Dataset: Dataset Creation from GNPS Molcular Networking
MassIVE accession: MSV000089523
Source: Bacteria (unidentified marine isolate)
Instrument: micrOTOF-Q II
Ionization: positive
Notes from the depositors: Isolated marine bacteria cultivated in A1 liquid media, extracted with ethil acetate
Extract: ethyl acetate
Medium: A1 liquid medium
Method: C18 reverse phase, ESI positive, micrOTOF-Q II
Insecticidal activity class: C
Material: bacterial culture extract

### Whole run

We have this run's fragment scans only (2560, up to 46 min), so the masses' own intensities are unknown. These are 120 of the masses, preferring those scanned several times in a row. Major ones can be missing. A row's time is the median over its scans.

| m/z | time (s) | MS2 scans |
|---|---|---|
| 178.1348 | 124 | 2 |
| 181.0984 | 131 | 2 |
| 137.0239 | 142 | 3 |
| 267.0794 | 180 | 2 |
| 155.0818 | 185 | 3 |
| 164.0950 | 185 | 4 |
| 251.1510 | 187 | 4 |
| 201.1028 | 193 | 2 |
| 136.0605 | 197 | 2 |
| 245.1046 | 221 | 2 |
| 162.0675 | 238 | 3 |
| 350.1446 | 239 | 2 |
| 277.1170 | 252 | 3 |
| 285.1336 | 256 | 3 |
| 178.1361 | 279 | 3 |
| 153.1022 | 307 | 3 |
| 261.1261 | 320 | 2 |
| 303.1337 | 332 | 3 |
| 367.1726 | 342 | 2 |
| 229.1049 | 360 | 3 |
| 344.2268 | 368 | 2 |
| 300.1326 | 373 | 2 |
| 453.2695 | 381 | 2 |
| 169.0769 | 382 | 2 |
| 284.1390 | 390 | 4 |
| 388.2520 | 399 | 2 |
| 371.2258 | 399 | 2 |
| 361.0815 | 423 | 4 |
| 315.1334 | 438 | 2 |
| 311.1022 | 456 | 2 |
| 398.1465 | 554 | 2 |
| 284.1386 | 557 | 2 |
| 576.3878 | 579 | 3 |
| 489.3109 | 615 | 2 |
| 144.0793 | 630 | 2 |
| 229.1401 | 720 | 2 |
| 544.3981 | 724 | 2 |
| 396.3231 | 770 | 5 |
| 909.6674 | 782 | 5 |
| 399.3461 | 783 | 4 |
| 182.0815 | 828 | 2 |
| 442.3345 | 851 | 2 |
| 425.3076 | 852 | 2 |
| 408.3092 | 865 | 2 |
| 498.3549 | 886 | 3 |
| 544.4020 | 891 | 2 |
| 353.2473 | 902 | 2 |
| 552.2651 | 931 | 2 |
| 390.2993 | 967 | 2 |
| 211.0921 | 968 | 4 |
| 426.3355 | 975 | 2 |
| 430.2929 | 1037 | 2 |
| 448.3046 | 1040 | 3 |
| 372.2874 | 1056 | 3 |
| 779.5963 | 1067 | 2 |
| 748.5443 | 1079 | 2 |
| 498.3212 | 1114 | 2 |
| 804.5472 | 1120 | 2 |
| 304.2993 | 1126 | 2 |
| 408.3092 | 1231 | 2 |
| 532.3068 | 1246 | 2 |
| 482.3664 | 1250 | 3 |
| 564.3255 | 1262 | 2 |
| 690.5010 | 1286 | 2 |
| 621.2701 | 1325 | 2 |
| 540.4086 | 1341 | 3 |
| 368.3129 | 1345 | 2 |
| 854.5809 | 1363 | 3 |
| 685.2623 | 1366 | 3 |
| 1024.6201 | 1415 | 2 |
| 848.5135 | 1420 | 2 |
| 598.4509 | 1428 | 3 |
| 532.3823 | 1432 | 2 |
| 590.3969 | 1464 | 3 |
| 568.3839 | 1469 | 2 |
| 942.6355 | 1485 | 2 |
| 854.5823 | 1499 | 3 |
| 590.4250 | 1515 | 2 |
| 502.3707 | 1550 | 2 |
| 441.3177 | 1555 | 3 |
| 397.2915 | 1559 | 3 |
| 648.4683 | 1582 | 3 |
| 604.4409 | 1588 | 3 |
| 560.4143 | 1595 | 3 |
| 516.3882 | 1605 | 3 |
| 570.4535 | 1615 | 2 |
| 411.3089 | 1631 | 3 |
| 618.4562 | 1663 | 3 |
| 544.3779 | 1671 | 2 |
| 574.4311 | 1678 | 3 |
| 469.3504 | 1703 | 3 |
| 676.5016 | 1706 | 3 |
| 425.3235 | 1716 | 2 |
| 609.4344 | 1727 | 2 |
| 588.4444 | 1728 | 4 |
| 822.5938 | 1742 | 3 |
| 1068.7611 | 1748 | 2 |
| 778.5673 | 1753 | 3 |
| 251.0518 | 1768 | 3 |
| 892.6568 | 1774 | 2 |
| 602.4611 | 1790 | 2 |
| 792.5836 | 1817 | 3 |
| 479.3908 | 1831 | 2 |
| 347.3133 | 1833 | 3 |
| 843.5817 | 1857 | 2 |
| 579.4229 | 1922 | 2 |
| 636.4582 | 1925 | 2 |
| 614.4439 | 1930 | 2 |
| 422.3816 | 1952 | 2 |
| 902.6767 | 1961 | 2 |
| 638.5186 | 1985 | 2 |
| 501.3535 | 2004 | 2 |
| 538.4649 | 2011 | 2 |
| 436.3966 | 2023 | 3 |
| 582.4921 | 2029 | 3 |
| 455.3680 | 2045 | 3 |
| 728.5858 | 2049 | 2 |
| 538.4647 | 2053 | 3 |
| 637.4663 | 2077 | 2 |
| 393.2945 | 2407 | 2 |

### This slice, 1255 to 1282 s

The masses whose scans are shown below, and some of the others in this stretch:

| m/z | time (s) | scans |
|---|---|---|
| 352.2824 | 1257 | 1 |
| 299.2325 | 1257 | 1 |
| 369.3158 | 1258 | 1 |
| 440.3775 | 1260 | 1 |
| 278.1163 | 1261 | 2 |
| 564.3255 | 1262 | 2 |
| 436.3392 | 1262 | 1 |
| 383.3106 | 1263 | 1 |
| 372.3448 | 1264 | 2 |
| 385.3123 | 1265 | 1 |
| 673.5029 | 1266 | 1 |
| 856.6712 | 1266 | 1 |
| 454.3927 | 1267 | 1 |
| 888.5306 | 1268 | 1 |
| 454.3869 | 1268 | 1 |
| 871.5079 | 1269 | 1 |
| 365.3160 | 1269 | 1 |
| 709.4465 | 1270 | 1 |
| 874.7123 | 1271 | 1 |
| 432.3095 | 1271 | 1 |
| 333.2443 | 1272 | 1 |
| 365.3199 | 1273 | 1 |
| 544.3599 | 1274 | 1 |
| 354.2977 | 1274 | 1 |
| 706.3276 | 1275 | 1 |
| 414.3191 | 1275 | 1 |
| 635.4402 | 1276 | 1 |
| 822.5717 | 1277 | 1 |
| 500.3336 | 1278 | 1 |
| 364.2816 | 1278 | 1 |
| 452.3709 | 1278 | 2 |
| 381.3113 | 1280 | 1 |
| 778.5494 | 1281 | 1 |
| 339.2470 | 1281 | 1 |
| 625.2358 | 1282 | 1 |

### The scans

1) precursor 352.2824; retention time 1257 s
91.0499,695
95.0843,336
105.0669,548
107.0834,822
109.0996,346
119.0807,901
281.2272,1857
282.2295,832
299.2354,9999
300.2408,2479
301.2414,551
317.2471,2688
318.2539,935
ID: Formula candidates: C21H38NO3+, score 0.37.

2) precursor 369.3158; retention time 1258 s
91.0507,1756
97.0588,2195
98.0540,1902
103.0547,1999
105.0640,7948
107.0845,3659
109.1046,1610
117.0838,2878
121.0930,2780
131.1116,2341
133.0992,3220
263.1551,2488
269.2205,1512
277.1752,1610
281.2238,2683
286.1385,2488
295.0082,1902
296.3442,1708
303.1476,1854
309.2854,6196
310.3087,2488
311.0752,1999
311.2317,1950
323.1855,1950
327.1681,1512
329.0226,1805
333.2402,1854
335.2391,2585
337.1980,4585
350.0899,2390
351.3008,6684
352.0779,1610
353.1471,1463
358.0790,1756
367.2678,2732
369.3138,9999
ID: Losses from the precursor: H2O to 351.3008. Small ions: 105.0640 C3H9N2O2+. Formula candidates: C21H41N2O3+, score 0.35.

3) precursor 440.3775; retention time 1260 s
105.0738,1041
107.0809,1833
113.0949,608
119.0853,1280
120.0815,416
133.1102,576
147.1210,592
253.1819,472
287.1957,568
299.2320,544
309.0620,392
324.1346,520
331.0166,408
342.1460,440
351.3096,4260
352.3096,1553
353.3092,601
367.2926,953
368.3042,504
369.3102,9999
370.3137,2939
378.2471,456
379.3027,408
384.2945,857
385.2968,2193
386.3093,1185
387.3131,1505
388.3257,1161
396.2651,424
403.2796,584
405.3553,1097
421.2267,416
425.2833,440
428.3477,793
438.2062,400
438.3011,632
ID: Tentative composition C26H50NO4+. Estimated probability 0.68. Class: Steroids and steroid derivatives. This scan alone may not settle the call.
Annotated peaks:
  369.3102 = C26H41O+
  119.0853 = C9H11+
  113.0949 = C7H13O+

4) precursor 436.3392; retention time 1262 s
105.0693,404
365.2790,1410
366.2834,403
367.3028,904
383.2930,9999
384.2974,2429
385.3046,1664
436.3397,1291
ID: Ion C26H46NO4+, likely [M+NH4]+ of C26H42O4; structure open. Estimated probability 0.71.
Annotated peaks:
  436.3397 = C26H46NO4+ precursor
  383.2930 = C26H39O2+ loss of 2 H2O + NH3
  365.2790 = C26H37O+
  105.0693 = C8H9+

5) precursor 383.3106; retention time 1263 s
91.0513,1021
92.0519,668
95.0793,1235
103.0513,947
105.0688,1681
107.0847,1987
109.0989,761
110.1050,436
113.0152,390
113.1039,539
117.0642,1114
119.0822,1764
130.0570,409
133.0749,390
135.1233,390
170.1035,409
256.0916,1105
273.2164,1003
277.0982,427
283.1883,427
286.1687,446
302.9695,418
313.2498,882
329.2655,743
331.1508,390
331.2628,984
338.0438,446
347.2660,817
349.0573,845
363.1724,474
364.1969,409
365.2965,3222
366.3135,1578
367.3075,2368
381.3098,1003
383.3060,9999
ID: Losses from the precursor: H2O to 365.2965.

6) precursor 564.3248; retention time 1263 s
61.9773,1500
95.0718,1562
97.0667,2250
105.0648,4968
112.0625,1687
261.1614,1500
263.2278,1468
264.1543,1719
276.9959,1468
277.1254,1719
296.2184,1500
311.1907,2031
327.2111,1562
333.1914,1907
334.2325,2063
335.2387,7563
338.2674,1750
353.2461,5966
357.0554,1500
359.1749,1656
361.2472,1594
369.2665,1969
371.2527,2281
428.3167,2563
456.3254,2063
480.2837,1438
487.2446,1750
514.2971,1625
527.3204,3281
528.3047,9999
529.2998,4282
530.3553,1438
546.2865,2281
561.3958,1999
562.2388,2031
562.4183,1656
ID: Losses from the precursor: 2 H2O to 528.3047, C8H13NO5 to 361.2472.

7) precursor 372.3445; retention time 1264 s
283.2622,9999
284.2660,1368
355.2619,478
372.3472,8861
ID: Tentative composition C22H46NO3+. This scan alone may not settle the call. Estimated probability 0.73.
Annotated peaks:
  283.2622 = C18H35O2+ loss of C4H11NO

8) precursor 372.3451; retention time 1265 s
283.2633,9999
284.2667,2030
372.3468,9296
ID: Tentative composition C22H46NO3+. Estimated probability 0.75.
Annotated peaks:
  372.3468 = C22H46NO3+ precursor
  283.2633 = C18H35O2+ loss of C4H11NO

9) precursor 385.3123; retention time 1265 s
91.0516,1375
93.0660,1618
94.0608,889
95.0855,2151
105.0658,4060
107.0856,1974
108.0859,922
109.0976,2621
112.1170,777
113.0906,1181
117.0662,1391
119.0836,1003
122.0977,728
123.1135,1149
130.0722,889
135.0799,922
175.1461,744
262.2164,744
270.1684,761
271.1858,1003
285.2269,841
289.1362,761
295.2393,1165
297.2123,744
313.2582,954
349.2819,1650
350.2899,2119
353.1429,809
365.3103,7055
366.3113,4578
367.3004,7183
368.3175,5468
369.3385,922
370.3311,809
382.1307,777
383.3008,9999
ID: Losses from the precursor: H2O to 367.3004. Small ions: 122.0977 C8H12N+, 107.0856 C8H11+.

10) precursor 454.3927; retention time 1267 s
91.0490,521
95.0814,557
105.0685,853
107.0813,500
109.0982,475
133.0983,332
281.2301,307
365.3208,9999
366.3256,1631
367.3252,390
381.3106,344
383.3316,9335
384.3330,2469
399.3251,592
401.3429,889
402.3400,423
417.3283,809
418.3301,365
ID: Tentative composition C27H52NO4+. Estimated probability 0.68. Class: Steroids and steroid derivatives.
Ranked candidates for C27H48O4 [M+NH4]+:
  Cholestane-3,7,12,25-tetrol, CC(CCCC(C)(C)O)C1CCC2C3C(O)CC4CC(O)CCC4(C)C3CC(O)C12C (0.08)
  5beta-Cholestane-3alpha,7alpha,12alpha,23-tetrol, CC(C)CC(O)CC(C)C1CCC2C3C(O)CC4CC(O)CCC4(C)C3CC(O)C12C (0.05)
  5beta-cholestane-3alpha,7alpha,12alpha,24-tetrol, CC(C)C(O)CCC(C)C1CCC2C3C(O)CC4CC(O)CCC4(C)C3CC(O)C12C (0.04)
  5beta-cholestane-3alpha,7alpha,12alpha,26-tetrol, CC(CO)CCCC(C)C1CCC2C3C(O)CC4CC(O)CCC4(C)C3CC(O)C12C (0.03)
  none of these (0.80)
Annotated peaks:
  401.3429 = C27H45O2+ loss of 2 H2O + NH3
  383.3316 = C27H43O+
  365.3208 = C27H41+
  105.0685 = C8H9+

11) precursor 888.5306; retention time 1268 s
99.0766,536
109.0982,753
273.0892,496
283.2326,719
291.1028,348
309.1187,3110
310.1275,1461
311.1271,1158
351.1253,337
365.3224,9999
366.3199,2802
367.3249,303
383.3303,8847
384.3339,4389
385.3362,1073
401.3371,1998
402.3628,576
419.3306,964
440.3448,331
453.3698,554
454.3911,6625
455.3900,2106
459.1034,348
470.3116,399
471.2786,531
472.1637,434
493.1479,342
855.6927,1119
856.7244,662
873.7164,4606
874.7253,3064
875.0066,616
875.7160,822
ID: Tentative composition C45H78NO16+. Estimated probability 0.53.
Annotated peaks:
  471.2786 = C21H43O11+
  455.3900 = C31H51O2+
  454.3911 = C27H52NO4+
  453.3698 = C31H49O2+
  401.3371 = C27H45O2+
  383.3303 = C27H43O+
  365.3224 = C27H41+
  311.1271 = C19H19O4+
  310.1275 = C15H20NO6+
  309.1187 = C12H21O9+
  273.0892 = C19H13O2+

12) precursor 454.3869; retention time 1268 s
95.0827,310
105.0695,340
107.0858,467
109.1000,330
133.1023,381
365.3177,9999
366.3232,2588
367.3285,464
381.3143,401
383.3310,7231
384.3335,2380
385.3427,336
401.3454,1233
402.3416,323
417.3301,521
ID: Tentative composition C27H52NO4+. Estimated probability 0.68. Class: Steroids and steroid derivatives.
Ranked candidates for C27H48O4 [M+NH4]+:
  Cholestane-3,7,12,25-tetrol, CC(CCCC(C)(C)O)C1CCC2C3C(O)CC4CC(O)CCC4(C)C3CC(O)C12C (0.08)
  5beta-Cholestane-3alpha,7alpha,12alpha,23-tetrol, CC(C)CC(O)CC(C)C1CCC2C3C(O)CC4CC(O)CCC4(C)C3CC(O)C12C (0.05)
  5beta-cholestane-3alpha,7alpha,12alpha,24-tetrol, CC(C)C(O)CCC(C)C1CCC2C3C(O)CC4CC(O)CCC4(C)C3CC(O)C12C (0.04)
  5beta-cholestane-3alpha,7alpha,12alpha,26-tetrol, CC(CO)CCCC(C)C1CCC2C3C(O)CC4CC(O)CCC4(C)C3CC(O)C12C (0.03)
  none of these (0.80)
Annotated peaks:
  383.3310 = C27H43O+
  365.3177 = C27H41+
  107.0858 = C8H11+

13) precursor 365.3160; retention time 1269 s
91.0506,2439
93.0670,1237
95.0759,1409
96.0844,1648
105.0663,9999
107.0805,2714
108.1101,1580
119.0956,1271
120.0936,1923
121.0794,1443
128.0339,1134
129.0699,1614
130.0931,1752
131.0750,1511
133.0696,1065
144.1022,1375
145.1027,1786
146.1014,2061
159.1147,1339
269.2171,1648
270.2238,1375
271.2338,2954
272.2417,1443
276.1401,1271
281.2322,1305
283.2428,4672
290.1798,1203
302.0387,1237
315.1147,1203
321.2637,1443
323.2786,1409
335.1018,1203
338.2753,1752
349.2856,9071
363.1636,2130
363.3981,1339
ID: Formula candidates: C22H41N2O2+, score 0.40.

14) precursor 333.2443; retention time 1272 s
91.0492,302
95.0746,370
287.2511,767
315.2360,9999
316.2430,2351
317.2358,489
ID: Tentative composition C21H33O3+.

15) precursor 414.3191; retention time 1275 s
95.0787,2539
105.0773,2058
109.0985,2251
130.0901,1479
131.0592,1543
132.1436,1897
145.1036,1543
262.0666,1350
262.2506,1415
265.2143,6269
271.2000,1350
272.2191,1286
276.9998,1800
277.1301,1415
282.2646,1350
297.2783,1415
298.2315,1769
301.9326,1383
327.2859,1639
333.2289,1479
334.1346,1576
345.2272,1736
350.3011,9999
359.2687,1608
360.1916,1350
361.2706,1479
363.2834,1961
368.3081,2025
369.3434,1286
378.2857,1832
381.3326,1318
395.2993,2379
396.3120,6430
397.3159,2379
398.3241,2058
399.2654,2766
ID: Losses from the precursor: CH2O2 + H2O to 350.3011. Formula candidates: C23H44NO5+, score 0.82. The first would be C23H43NO5 as [M+H]+. Under C23H44NO5+: fragments: 396.3120 C23H42NO4+, 361.2706 C23H37O3+, 350.3011 C22H40NO2+, 327.2859 C20H39O3+, 297.2783 C19H37O2+, 272.2191 C15H30NO3+, 265.2143 C17H29O2+, 262.2506 C18H32N+.

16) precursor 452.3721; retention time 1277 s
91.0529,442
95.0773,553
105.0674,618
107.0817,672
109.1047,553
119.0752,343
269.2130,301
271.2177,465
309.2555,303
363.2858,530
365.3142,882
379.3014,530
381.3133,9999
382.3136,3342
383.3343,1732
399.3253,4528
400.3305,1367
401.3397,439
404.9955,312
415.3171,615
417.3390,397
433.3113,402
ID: Tentative composition C27H50NO4+. Estimated probability 0.66.
Ranked candidates for C27H46O4 [M+NH4]+:
  7alpha,12alpha,24-trihydroxy-5beta-cholestan-3-one, CC(C)C(O)CCC(C)C1CCC2C3C(O)CC4CC(=O)CCC4(C)C3CC(O)C12C (0.04)
  5alpha-Cholest-25-ene-3alpha,7alpha,12alpha,26-tetrol, CC(=CO)CCCC(C)C1CCC2C3C(O)CC4CC(O)CCC4(C)C3CC(O)C12C (0.04)
  3alpha,12alpha,25-Trihydroxy-5beta-cholestan-7-one, CC(CCCC(C)(C)O)C1CCC2C3C(=O)CC4CC(O)CCC4(C)C3CC(O)C12C (0.03)
  none of these (0.89)
Annotated peaks:
  399.3253 = C27H43O2+ loss of 2 H2O + NH3
  381.3133 = C27H41O+
  363.2858 = C23H39O3+ loss of C4H11NO
  91.0529 = C7H7+

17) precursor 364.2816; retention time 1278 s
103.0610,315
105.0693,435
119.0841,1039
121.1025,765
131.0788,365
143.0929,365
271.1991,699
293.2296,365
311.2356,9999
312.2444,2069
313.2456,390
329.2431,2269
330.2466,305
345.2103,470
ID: Tentative composition C22H38NO3+. This scan alone may not settle the call. Estimated probability 0.71.
Annotated peaks:
  329.2431 = C22H33O2+ loss of H2O + NH3
  311.2356 = C22H31O+ loss of 2 H2O + NH3
  121.1025 = C9H13+
  119.0841 = C9H11+
  105.0693 = C8H9+

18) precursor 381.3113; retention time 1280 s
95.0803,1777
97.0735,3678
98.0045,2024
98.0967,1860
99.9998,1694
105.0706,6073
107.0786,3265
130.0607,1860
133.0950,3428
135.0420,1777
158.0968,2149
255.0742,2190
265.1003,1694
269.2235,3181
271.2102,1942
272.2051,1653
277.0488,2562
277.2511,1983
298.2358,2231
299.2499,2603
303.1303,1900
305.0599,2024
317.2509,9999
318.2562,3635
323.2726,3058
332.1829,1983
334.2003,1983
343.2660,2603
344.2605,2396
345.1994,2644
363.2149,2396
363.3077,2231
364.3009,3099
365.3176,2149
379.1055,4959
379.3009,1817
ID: Small ions: 133.0950 C5H13N2O2+, 98.0967 C6H12N+.

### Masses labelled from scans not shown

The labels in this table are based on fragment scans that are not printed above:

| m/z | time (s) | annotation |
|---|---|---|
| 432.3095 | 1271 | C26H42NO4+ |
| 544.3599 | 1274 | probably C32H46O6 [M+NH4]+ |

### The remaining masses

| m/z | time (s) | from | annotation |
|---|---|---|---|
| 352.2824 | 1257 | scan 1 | unknown |
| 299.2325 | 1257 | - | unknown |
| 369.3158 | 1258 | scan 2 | unknown |
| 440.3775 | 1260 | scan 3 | tentatively C26H50NO4+ |
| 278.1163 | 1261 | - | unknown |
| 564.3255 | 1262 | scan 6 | unknown |
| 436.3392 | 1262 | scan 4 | probably C26H42O4 [M+NH4]+ |
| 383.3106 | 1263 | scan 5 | unknown |
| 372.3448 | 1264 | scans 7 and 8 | tentatively C22H46NO3+ |
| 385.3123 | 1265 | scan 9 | unknown |
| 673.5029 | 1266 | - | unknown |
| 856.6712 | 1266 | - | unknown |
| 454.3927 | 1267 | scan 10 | tentatively C27H52NO4+ |
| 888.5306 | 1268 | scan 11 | tentatively C45H78NO16+ |
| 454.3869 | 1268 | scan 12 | tentatively C27H52NO4+ |
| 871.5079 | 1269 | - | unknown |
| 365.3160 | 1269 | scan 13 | unknown |
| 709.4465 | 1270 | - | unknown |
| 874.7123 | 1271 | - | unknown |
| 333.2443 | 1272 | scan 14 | tentatively C21H33O3+ |
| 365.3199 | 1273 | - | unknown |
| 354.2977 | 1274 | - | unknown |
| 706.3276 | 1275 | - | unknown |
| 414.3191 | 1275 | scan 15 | unknown |
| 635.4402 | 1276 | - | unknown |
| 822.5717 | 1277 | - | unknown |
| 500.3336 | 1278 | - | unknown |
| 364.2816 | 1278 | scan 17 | tentatively C22H38NO3+ |
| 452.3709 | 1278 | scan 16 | tentatively C27H50NO4+ |
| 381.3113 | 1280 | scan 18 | unknown |
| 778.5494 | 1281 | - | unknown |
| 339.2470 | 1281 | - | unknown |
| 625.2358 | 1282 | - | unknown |